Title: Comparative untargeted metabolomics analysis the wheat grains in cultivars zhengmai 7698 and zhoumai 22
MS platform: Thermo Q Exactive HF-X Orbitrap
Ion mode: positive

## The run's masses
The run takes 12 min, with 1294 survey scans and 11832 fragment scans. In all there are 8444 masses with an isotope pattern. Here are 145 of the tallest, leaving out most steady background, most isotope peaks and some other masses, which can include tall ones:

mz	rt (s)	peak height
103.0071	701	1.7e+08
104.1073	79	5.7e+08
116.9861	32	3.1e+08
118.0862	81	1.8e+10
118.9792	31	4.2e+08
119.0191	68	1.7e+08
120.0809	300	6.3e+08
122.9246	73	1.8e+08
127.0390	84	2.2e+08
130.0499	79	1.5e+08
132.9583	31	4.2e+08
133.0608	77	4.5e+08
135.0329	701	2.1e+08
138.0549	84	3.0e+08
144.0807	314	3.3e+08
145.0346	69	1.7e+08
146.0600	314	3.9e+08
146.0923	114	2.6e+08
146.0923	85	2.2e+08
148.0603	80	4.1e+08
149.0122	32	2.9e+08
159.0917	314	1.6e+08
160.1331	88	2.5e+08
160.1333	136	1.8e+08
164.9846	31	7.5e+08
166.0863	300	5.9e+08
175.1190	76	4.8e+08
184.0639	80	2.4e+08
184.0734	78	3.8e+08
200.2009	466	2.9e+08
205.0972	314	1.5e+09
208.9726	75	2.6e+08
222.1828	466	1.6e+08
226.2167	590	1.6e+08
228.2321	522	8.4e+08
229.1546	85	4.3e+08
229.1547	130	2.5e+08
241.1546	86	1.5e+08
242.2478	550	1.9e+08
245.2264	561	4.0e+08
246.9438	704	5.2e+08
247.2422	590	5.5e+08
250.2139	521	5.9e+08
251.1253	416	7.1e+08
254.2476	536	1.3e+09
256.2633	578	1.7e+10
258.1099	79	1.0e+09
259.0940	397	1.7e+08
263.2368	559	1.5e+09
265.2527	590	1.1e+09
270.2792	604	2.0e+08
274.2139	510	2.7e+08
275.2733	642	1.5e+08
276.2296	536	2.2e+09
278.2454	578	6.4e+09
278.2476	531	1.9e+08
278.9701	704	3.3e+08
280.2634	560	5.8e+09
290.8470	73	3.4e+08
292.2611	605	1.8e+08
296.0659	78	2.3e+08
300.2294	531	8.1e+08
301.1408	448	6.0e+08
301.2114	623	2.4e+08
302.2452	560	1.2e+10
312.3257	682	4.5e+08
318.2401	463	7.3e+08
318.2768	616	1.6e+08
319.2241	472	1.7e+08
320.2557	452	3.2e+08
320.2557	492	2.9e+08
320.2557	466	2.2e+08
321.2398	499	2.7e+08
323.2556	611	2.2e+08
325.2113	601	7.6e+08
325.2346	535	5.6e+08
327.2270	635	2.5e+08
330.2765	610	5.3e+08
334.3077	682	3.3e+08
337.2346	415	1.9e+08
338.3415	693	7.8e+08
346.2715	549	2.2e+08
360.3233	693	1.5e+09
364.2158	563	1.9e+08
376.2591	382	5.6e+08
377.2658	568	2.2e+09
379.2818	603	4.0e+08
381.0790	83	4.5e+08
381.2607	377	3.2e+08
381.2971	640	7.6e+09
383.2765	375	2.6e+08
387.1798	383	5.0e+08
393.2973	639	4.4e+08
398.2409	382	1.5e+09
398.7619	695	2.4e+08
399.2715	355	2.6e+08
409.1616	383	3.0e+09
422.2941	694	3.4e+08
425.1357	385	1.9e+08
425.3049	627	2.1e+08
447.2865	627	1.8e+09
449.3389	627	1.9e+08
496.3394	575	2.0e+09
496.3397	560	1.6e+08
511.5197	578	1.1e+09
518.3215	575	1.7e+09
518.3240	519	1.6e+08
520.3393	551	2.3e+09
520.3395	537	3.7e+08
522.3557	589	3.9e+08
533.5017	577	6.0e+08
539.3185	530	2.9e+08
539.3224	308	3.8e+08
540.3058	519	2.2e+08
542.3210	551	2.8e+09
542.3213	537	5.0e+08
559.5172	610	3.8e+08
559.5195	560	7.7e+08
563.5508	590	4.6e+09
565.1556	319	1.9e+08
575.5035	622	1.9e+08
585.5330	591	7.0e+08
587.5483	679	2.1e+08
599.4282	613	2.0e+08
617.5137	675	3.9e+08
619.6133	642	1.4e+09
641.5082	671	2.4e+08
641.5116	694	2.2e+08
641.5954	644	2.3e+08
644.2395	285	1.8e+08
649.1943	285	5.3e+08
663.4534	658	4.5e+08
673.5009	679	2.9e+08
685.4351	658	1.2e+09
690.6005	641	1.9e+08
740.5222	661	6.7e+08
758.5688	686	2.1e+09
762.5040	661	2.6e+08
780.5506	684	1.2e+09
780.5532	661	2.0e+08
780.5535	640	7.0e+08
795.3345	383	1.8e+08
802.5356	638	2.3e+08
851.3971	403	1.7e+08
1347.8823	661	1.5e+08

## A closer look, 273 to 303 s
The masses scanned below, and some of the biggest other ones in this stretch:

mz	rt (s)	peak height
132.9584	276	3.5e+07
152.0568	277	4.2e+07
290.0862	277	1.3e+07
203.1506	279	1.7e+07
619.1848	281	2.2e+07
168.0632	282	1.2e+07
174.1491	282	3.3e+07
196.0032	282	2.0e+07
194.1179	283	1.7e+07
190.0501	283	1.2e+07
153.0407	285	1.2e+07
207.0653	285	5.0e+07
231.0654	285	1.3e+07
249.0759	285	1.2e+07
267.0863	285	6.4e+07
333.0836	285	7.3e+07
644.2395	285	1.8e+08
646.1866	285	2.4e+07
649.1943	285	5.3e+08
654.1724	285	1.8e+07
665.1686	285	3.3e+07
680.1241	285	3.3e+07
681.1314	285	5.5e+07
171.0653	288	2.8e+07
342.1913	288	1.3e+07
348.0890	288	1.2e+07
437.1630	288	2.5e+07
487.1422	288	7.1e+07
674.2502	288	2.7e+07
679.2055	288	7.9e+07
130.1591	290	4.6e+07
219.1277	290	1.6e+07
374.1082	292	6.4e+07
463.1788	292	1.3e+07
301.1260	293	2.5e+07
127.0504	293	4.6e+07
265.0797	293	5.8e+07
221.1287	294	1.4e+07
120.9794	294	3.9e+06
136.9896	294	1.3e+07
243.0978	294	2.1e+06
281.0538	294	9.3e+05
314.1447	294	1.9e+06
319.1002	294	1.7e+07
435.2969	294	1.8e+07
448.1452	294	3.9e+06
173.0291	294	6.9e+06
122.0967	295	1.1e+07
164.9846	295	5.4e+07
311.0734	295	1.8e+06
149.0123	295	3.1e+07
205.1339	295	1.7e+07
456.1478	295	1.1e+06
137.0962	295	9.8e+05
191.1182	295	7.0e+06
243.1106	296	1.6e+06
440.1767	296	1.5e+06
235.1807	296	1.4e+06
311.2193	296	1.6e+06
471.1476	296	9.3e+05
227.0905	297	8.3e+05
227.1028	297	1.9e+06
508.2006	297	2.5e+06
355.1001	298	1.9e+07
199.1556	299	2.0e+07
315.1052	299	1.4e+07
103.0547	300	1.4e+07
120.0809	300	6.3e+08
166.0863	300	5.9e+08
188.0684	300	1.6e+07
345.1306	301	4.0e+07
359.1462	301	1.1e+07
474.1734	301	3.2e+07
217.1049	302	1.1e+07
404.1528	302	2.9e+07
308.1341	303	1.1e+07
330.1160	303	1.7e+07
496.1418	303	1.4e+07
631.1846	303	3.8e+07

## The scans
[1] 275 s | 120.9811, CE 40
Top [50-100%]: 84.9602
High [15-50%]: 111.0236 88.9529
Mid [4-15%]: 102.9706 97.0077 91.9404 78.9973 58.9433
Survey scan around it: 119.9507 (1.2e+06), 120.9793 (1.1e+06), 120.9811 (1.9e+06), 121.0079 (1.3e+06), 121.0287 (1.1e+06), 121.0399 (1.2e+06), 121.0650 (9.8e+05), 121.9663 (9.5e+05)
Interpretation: Probably not a sample metabolite as such: calcium adduct ion, CaC2H4NONa+. Estimated probability 0.73. The spectrum may be mixed.

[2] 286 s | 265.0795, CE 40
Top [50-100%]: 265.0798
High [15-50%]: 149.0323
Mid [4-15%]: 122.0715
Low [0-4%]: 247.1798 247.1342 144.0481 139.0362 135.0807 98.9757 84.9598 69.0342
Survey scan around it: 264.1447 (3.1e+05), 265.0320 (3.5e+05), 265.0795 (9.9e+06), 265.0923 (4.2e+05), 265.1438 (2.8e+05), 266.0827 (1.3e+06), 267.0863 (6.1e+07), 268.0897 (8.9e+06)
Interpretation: [M+Na]+ of C10H14N2O5, probably Thymidine, Cc1cn(C2CC(O)C(CO)O2)c(=O)[nH]c1=O. Estimated probability 0.73. Likely class: Pyrimidine nucleosides.
Peaks: 265.0798 precursor | 149.0323 C5H6N2NaO2+
Structure candidates for C10H14N2O5 [M+Na]+, most likely first: Thymidine, Cc1cn(C2CC(O)C(CO)O2)c(=O)[nH]c1=O: 73% | something else: 27%

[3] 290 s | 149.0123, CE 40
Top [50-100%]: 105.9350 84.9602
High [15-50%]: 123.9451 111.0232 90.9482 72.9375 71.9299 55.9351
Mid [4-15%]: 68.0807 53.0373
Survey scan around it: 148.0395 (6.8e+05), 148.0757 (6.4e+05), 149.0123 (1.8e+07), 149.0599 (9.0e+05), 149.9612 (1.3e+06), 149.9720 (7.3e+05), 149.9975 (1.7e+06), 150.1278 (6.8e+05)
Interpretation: Reads as inorganic or metal-containing ion. Estimated probability 0.80.

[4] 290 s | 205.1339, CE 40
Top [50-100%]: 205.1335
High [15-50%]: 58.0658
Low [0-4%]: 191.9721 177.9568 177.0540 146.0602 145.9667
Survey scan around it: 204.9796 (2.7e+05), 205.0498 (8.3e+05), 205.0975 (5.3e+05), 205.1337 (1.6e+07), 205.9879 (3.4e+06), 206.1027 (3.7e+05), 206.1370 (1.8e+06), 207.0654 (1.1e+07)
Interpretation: C12H17N2O+; most likely C12H16N2O as [M+H]+. No structure assigned. Estimated probability 0.93.
Peaks: 205.1335 precursor | 58.0658 C3H8N+
Structure candidates for C12H16N2O [M+H]+, most likely first: N-Methylcytisine, CN1CC2CC(C1)c1cccc(=O)n1C2: 49% | something else: 51%

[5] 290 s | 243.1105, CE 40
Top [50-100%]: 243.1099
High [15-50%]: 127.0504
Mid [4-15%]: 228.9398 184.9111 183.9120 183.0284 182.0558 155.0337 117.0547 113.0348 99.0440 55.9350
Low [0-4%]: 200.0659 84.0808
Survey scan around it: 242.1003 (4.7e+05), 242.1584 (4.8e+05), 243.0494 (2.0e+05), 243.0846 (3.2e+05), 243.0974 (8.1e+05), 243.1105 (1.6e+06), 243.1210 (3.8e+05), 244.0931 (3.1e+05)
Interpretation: C12H16N2NaO2+; most likely C12H16N2O2 as [M+Na]+. No structure assigned. This ion alone may not settle the call. Estimated probability 0.76. The spectrum may be mixed.
Peaks: 243.1099 precursor | 155.0337 C8H6NNaO+• | 127.0504 C5H7N2O2+ | 113.0348 C4H5N2O2+ | 99.0440 C5H7O2+ | 84.0808 C5H10N+

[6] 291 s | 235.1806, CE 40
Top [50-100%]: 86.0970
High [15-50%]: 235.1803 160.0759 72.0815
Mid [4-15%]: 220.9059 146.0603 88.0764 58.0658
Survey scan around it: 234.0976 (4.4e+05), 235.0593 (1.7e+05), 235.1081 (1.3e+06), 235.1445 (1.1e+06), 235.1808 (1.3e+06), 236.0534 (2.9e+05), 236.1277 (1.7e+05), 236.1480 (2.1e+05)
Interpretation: C14H23N2O+; most likely C14H22N2O as [M+H]+. No structure assigned. Estimated probability 0.97. Likely class: Carboxylic acids and derivatives.
Peaks: 235.1803 precursor | 88.0764 C4H10NO+ | 86.0970 C5H12N+ | 72.0815 C4H10N+ | 58.0658 C3H8N+

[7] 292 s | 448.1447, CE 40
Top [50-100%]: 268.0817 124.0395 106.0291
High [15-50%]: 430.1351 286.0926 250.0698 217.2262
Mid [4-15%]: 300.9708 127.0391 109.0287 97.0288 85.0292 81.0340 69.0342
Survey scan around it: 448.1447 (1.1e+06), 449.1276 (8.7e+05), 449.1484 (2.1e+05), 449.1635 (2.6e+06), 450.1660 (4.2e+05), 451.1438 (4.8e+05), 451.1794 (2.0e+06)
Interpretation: C18H26NO12+; most likely C18H25NO12 as [M+H]+. No structure assigned. Estimated probability 0.98.
Peaks: 430.1351 C18H24NO11+ loss of H2O | 286.0926 C12H16NO7+ | 268.0817 C12H14NO6+ | 127.0391 C6H7O3+ | 124.0395 C6H6NO2+ | 109.0287 C6H5O2+ | 106.0291 C6H4NO+ | 97.0288 C5H5O2+ | 85.0292 C4H5O2+ | 81.0340 C5H5O+ | 69.0342 C4H5O+

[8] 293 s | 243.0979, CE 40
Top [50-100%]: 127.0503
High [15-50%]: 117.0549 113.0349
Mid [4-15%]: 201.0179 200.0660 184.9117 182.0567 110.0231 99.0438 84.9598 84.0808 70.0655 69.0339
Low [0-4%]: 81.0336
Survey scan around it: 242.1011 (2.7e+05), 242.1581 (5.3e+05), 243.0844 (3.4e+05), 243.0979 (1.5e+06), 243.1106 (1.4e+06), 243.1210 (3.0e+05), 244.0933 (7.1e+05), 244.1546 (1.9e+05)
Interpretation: Elutes with scan 2, and together they fit one molecule, C10H14N2O5, as [M+Na]+ there and [M+H]+ here. The ion is then C10H15N2O5+.
Peaks: 127.0503 C5H7N2O2+ | 117.0549 C5H9O3+ | 113.0349 C4H5N2O2+ | 110.0231 C5H4NO2+ | 99.0438 C5H7O2+ | 84.0808 C5H10N+ | 70.0655 C4H8N+ | 69.0339 C4H5O+
Structure candidates for C10H14N2O5 [M+H]+, most likely first: Thymidine, Cc1cn(C2CC(O)C(CO)O2)c(=O)[nH]c1=O: 9% | CC(=O)C1=NC(=O)N(C2CC(O)C(CO)O2)C1: 3% | something else: 88%

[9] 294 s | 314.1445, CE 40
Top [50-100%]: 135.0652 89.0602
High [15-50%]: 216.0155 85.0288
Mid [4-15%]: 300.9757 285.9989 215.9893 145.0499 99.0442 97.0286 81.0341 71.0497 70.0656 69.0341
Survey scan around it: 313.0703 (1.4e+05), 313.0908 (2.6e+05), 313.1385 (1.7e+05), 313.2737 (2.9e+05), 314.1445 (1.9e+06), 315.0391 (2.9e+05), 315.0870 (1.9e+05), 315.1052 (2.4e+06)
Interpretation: C11H24NO9+; most likely C11H20O9 as [M+NH4]+. No structure assigned. Estimated probability 0.96.
Peaks: 145.0499 C6H9O4+ | 135.0652 C5H11O4+ | 99.0442 C5H7O2+ | 97.0286 C5H5O2+ | 89.0602 C4H9O2+ | 85.0288 C4H5O2+ | 81.0341 C5H5O+ | 71.0497 C4H7O+ | 69.0341 C4H5O+

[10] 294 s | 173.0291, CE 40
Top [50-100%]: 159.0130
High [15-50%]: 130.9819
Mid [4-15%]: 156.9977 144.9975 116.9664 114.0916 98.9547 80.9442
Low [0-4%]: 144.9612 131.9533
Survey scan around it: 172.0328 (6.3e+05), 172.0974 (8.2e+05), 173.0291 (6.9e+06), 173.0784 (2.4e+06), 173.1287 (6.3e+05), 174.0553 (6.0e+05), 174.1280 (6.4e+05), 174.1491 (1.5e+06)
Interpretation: Probably not a sample metabolite as such: magnesium adduct ion, MgC4H6N4ONa+. Estimated probability 0.83.

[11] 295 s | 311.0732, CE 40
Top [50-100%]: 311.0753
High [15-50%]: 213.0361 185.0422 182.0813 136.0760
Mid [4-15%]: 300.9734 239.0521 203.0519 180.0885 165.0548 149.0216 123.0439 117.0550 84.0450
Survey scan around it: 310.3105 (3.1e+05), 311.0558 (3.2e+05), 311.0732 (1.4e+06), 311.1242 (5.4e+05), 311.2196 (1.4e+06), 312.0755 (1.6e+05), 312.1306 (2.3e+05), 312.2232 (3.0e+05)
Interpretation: Precursor loses C6H10O5 to 149.0216. Fragments with one fitting formula: 117.0550 C5H9O3+, 84.0450 C4H6NO+. Possible markers: 84.0450 (glutamate or glutamine fragment). No confident formula. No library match. The spectrum may be mixed.

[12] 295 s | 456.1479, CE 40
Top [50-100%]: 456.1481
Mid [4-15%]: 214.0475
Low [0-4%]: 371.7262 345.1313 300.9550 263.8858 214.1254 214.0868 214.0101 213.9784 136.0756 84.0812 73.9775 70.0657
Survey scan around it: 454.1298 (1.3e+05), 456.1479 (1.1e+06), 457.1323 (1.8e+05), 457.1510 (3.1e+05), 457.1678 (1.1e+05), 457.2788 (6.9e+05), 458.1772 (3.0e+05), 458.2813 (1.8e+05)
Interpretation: C18H27NNaO11+; most likely C18H27NO11 as [M+Na]+. No structure assigned. This ion alone may not settle the call. Estimated probability 0.91.
Peaks: 456.1481 precursor | 345.1313 C17H22NaO6+ | 214.0868 C13H12NO2+ | 214.0475 C10H9NNaO3+ | 136.0756 C8H10NO+ | 84.0812 C5H10N+ | 70.0657 C4H8N+

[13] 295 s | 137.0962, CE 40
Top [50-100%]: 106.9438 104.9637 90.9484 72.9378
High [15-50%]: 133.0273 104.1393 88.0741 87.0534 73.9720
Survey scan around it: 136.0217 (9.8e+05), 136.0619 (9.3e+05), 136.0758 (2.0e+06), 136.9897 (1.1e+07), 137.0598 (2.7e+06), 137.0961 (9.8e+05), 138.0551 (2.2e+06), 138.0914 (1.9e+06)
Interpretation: C9H13O+; most likely C9H12O as [M+H]+. No structure assigned. Some main peaks are unassigned, so the spectrum may be mixed. The spectrum may be mixed.

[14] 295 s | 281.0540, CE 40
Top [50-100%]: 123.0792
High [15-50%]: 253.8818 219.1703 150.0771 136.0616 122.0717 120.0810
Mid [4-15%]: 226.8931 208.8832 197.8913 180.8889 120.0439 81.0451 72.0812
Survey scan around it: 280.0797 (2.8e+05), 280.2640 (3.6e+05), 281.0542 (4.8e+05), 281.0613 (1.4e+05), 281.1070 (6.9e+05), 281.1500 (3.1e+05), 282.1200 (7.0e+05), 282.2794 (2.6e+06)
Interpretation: Appears at about the same time as scan 2, and together they fit one molecule, C10H14N2O5, as [M+Na]+ there and [M+K]+ here. The ion is then C10H14KN2O5+.

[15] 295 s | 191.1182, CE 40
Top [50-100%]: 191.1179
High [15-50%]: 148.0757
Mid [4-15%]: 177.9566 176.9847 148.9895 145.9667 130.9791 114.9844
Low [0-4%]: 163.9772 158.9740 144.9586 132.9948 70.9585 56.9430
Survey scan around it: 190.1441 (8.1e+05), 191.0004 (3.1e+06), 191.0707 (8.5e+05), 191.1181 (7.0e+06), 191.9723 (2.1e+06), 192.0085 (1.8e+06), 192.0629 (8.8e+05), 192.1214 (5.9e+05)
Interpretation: Reads as inorganic or metal-containing ion. Estimated probability 0.80.

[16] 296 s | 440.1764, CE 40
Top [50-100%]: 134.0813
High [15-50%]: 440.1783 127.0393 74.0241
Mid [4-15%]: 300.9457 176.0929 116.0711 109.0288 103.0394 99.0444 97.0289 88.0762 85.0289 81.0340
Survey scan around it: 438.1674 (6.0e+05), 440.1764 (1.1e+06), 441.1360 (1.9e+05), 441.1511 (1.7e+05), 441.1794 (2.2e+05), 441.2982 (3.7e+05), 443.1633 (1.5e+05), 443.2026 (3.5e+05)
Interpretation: The ion is C17H30NO12+. Estimated probability 0.95.
Peaks: 440.1783 precursor | 176.0929 C7H14NO4+ | 134.0813 C5H12NO3+ | 127.0393 C6H7O3+ | 116.0711 C5H10NO2+ | 109.0288 C6H5O2+ | 103.0394 C4H7O3+ | 99.0444 C5H7O2+ | 97.0289 C5H5O2+ | 88.0762 C4H10NO+ | 85.0289 C4H5O2+ | 81.0340 C5H5O+ | 74.0241 C2H4NO2+

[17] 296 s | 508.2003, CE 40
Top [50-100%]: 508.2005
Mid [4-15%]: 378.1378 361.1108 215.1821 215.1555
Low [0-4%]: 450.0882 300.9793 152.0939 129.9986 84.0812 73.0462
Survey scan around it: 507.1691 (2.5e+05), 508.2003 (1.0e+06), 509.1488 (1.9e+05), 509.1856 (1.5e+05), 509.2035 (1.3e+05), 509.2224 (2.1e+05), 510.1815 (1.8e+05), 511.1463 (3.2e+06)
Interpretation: Fragments with one fitting formula: 84.0812 C5H10N+. Possible markers: 84.0812 (lysine or pipecolate immonium). No confident formula. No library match.

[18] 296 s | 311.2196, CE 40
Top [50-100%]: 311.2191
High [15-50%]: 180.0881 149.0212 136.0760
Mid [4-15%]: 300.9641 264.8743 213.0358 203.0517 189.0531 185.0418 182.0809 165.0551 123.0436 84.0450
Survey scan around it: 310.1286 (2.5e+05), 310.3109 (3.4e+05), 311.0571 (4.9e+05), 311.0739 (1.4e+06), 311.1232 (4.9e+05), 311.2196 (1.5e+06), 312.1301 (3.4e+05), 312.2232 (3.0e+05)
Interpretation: Fragments with one fitting formula: 84.0450 C4H6NO+. Possible markers: 84.0450 (glutamate or glutamine fragment). No confident formula. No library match. The spectrum may be mixed.

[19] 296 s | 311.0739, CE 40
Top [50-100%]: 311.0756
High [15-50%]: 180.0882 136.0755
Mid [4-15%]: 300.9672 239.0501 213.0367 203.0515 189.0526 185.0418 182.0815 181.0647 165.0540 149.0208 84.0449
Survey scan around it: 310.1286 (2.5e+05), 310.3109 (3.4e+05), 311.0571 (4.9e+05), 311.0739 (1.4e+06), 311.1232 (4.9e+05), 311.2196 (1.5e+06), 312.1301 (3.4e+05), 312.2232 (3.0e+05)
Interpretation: Precursor loses C6H10O5 to 149.0208. Fragments with one fitting formula: 84.0449 C4H6NO+. Possible markers: 84.0449 (glutamate or glutamine fragment). No confident formula. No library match. The spectrum may be mixed.

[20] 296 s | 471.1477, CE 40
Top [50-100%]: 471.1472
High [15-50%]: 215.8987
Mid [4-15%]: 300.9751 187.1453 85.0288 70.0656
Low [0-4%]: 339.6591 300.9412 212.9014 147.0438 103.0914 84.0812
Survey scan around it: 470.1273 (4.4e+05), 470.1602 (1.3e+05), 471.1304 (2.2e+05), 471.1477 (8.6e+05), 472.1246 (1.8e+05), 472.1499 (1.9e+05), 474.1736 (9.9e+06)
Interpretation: Precursor loses C12H20O10 to 147.0438. Fragments with one fitting formula: 85.0288 C4H5O2+, 84.0812 C5H10N+, 70.0656 C4H8N+. Possible markers: 70.0656 (proline immonium). No confident formula. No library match.

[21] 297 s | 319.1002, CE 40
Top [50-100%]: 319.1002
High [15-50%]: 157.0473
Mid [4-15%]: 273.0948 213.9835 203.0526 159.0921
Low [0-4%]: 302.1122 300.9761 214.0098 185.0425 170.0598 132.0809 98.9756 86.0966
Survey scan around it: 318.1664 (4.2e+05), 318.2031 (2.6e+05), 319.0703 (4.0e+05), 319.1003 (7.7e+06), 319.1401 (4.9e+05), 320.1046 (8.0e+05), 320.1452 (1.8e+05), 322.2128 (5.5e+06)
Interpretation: Appears at about the same time as scan 9, and together they fit one molecule, C11H20O9, as [M+NH4]+ there and [M+Na]+ here. That would make the ion C11H20NaO9+.
Peaks: 319.1002 precursor | 273.0948 C10H18NaO7+ loss of CH2O2 | 203.0526 C6H12NaO6+ | 185.0425 C6H10NaO5+ | 157.0473 C5H10NaO4+

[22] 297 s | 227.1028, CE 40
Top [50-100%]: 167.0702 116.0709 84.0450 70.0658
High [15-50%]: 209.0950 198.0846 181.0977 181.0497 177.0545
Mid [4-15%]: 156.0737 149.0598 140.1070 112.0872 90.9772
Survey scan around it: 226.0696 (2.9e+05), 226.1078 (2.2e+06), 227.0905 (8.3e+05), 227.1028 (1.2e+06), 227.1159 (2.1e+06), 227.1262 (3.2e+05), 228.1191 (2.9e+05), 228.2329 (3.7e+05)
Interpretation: Tentatively PyroGlu-Pro, O=C1CCC(C(=O)N2CCCC2C(=O)O)N1 or a related isomer (C10H14N2O4, [M+H]+). Estimated probability 0.53. Likely class: Carboxylic acids and derivatives. The spectrum may be mixed.
Peaks: 181.0977 C9H13N2O2+ loss of CH2O2 | 181.0497 C9H9O4+ loss of CH6N2 | 167.0702 C9H11O3+ loss of CH4N2O | 149.0598 C9H9O2+ loss of CH6N2O2 | 140.1070 C8H14NO+ loss of C2HNO3 | 116.0709 C5H10NO2+ | 84.0450 C4H6NO+ | 70.0658 C4H8N+

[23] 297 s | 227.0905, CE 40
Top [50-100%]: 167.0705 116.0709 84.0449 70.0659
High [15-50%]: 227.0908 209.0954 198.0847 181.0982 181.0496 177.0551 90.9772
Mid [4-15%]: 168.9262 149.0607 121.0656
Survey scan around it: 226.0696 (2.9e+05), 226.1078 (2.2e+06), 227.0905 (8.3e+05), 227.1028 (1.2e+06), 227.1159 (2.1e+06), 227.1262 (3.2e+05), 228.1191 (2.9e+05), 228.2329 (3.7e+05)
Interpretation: Precursor loses C2H6O to 181.0496, C2H4O2 to 167.0705. Fragments with one fitting formula: 121.0656 C8H9O+, 116.0709 C5H10NO2+, 84.0449 C4H6NO+, 70.0659 C4H8N+. Possible markers: 84.0449 (glutamate or glutamine fragment), 70.0659 (proline immonium). No confident formula. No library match. The spectrum may be mixed.

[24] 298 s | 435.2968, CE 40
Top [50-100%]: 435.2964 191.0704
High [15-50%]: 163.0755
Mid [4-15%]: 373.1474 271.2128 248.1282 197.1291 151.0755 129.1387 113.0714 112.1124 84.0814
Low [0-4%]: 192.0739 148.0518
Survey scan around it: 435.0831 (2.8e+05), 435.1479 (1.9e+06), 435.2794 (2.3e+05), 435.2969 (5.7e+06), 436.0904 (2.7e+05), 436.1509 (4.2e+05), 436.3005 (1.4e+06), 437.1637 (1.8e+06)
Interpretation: Formula C23H38N4O4 ([M+H]+), rings plus double bonds: 7. No structure assigned.
Peaks: 435.2964 precursor | 271.2128 C13H27N4O2+ | 248.1282 C14H18NO3+ | 197.1291 C10H17N2O2+ | 191.0704 C11H11O3+ | 163.0755 C10H11O2+ | 151.0755 C9H11O2+ | 148.0518 C7H6N3O+ | 129.1387 C7H17N2+ | 113.0714 C5H9N2O+ | 112.1124 C7H14N+ | 84.0814 C5H10N+

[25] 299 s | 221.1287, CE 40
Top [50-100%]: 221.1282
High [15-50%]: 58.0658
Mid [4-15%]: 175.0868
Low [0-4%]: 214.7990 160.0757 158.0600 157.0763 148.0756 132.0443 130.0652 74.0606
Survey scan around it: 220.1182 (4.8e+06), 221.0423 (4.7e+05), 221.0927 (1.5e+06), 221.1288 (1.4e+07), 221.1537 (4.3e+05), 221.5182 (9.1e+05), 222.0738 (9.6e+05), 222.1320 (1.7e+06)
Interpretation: C12H17N2O2+; most likely C12H16N2O2 as [M+H]+. No structure assigned. Estimated probability 0.78.
Peaks: 221.1282 precursor | 175.0868 C10H11N2O+ loss of C2H6O | 160.0757 C10H10NO+ loss of C2H7NO | 158.0600 C10H8NO+ | 157.0763 C10H9N2+ | 148.0756 C9H10NO+ loss of C3H7NO | 132.0443 C8H6NO+ loss of C4H11NO | 130.0652 C9H8N+ loss of C3H9NO2 | 74.0606 C3H8NO+ | 58.0658 C3H8N+
Structure candidates for C12H16N2O2 [M+H]+, most likely first: O=c1cccc2n1CC1CC2CN(CO)C1: 46% | C[N+]1([O-])CC2CC(C1)c1cccc(=O)n1C2: 3% | something else: 51%

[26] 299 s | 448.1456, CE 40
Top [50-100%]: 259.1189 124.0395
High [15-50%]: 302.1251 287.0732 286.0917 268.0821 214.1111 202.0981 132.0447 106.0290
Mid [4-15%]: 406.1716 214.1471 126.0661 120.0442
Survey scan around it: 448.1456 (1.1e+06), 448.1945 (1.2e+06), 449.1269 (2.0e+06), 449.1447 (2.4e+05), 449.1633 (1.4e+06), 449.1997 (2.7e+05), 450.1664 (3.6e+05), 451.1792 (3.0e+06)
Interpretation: Ion formula probably C18H26NO12+. Estimated probability 0.78. The spectrum may be mixed.
Peaks: 302.1251 C13H20NO7+ | 268.0821 C12H14NO6+ | 259.1189 C12H19O6+ | 132.0447 C8H6NO+ | 124.0395 C6H6NO2+ | 120.0442 C7H6NO+ | 106.0290 C6H4NO+

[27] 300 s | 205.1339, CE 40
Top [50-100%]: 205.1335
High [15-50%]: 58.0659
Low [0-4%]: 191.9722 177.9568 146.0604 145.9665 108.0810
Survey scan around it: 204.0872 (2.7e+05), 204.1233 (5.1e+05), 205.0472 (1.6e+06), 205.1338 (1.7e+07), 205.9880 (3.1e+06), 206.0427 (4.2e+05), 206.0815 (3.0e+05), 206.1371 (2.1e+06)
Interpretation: C12H17N2O+; most likely C12H16N2O as [M+H]+. No structure assigned. Estimated probability 0.93.
Peaks: 205.1335 precursor | 58.0659 C3H8N+
Structure candidates for C12H16N2O [M+H]+, most likely first: N-Methylcytisine, CN1CC2CC(C1)c1cccc(=O)n1C2: 49% | something else: 51%

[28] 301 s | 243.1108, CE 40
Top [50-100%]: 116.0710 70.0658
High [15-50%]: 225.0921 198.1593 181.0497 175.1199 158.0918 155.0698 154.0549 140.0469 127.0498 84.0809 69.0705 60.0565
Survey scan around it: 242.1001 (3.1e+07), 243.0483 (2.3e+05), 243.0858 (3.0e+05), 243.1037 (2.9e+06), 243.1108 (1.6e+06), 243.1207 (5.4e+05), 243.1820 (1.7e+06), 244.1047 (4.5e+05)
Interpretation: Fragments with one fitting formula: 116.0710 C5H10NO2+, 84.0809 C5H10N+, 70.0658 C4H8N+, 69.0705 C5H9+. Possible markers: 84.0809 (lysine or pipecolate immonium), 70.0658 (proline immonium). No confident formula. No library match. The spectrum may be mixed.

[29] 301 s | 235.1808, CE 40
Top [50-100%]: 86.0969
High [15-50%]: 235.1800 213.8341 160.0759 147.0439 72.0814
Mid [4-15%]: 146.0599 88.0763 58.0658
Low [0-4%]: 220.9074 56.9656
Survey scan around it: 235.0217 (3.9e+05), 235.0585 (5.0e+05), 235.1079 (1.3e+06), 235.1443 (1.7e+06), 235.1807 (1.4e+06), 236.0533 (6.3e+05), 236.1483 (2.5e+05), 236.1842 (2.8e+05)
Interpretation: C14H23N2O+; most likely C14H22N2O as [M+H]+. No structure assigned. Estimated probability 0.86. Likely class: Benzene and substituted derivatives. The spectrum may be mixed.
Peaks: 235.1800 precursor | 88.0763 C4H10NO+ | 86.0969 C5H12N+ | 72.0814 C4H10N+ | 58.0658 C3H8N+

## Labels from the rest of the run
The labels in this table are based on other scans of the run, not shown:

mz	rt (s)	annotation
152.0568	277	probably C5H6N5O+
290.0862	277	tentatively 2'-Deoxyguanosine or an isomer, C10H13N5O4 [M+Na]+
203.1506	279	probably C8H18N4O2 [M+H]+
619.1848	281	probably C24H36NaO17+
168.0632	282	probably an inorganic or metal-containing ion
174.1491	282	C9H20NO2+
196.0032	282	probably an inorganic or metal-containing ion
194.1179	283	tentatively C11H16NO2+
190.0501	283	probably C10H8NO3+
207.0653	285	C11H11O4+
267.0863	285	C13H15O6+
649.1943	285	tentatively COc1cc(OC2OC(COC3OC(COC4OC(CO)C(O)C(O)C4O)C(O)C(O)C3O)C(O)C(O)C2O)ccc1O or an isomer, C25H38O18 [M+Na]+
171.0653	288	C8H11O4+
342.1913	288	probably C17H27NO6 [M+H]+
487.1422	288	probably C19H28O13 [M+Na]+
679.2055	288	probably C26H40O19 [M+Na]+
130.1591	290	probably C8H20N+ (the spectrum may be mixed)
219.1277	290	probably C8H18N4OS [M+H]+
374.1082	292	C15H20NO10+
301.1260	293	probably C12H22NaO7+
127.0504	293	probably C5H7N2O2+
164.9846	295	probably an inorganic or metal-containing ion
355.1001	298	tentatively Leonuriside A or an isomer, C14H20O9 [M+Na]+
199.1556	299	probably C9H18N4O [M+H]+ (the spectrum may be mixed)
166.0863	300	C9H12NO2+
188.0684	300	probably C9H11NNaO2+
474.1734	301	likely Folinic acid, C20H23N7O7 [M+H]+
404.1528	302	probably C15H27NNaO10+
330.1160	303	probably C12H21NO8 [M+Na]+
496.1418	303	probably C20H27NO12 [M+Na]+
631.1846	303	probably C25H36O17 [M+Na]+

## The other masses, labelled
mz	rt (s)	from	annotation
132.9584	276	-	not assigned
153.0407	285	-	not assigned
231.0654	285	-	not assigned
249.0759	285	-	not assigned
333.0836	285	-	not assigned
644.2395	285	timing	probably [M+NH4]+ of the molecule that gives 649.1943 (C25H38O18)
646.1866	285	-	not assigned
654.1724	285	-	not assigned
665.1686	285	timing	probably [M+K]+ of the molecule that gives 649.1943 (C25H38O18)
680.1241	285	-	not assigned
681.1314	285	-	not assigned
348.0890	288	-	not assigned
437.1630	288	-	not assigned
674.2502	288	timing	probably [M+NH4]+ of the molecule that gives 679.2055 (C26H40O19)
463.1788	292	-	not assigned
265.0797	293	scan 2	likely Thymidine, C10H14N2O5 [M+Na]+
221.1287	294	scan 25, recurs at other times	probably C12H16N2O2 [M+H]+ (perhaps background, or a peak's tail)
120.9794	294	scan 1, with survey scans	probably an isotope peak of 118.9793
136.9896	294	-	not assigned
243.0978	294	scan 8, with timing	probably [M+H]+ of the molecule that gives 265.0797 (likely Thymidine)
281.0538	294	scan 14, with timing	probably [M+K]+ of the molecule that gives 265.0797 (likely Thymidine)
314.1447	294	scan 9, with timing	probably [M+NH4]+ of the molecule that gives 319.1002 (C11H20O9)
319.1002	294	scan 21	probably C11H20O9 [M+Na]+
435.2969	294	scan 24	probably C23H38N4O4 [M+H]+
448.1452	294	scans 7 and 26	probably C18H25NO12 [M+H]+
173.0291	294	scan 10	probably a magnesium adduct ion
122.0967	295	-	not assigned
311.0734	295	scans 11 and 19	not assigned
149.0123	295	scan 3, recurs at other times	probably an inorganic or metal-containing ion (perhaps background, or a peak's tail)
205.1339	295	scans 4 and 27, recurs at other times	probably C12H16N2O [M+H]+ (perhaps background, or a peak's tail)
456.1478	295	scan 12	probably C18H27NO11 [M+Na]+
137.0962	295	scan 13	probably C9H12O [M+H]+ (the spectrum may be mixed)
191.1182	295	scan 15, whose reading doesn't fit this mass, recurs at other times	not assigned (perhaps background, or a peak's tail)
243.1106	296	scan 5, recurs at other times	probably C12H16N2O2 [M+Na]+ (the spectrum may be mixed) (perhaps background, or a peak's tail)
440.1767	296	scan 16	C17H30NO12+
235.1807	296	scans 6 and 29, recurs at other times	probably C14H22N2O [M+H]+ (perhaps background, or a peak's tail)
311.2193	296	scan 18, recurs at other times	not assigned (perhaps background, or a peak's tail)
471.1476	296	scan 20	not assigned
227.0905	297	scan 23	not assigned
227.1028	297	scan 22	tentatively PyroGlu-Pro or an isomer, C10H14N2O4 [M+H]+ (the spectrum may be mixed)
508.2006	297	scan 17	not assigned
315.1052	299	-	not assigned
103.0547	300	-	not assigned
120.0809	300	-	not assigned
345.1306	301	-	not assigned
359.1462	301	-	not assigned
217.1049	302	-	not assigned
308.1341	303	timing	probably [M+H]+ of the molecule that gives 330.1160 (C12H21NO8)

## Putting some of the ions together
- At 285 s, 3 masses probably come from one molecule, tentatively COc1cc(OC2OC(COC3OC(COC4OC(CO)C(O)C(O)C4O)C(O)C(O)C3O)C(O)C(O)C2O)ccc1O or an isomer (C25H38O18): 649.1943 [M+Na]+, 644.2395 [M+NH4]+ and 665.1686 [M+K]+.
- At 288 s, 2 masses probably come from one molecule, C26H40O19: 679.2055 [M+Na]+ and 674.2502 [M+NH4]+.
- At 293 s, 3 masses probably come from one molecule, likely Thymidine (C10H14N2O5): 265.0797 [M+Na]+, 243.0978 [M+H]+ and 281.0538 [M+K]+.
- At 294 s, 2 masses probably come from one molecule, C11H20O9: 319.1002 [M+Na]+ and 314.1447 [M+NH4]+.
- At 303 s, 2 masses probably come from one molecule, C12H21NO8: 330.1160 [M+Na]+ and 308.1341 [M+H]+.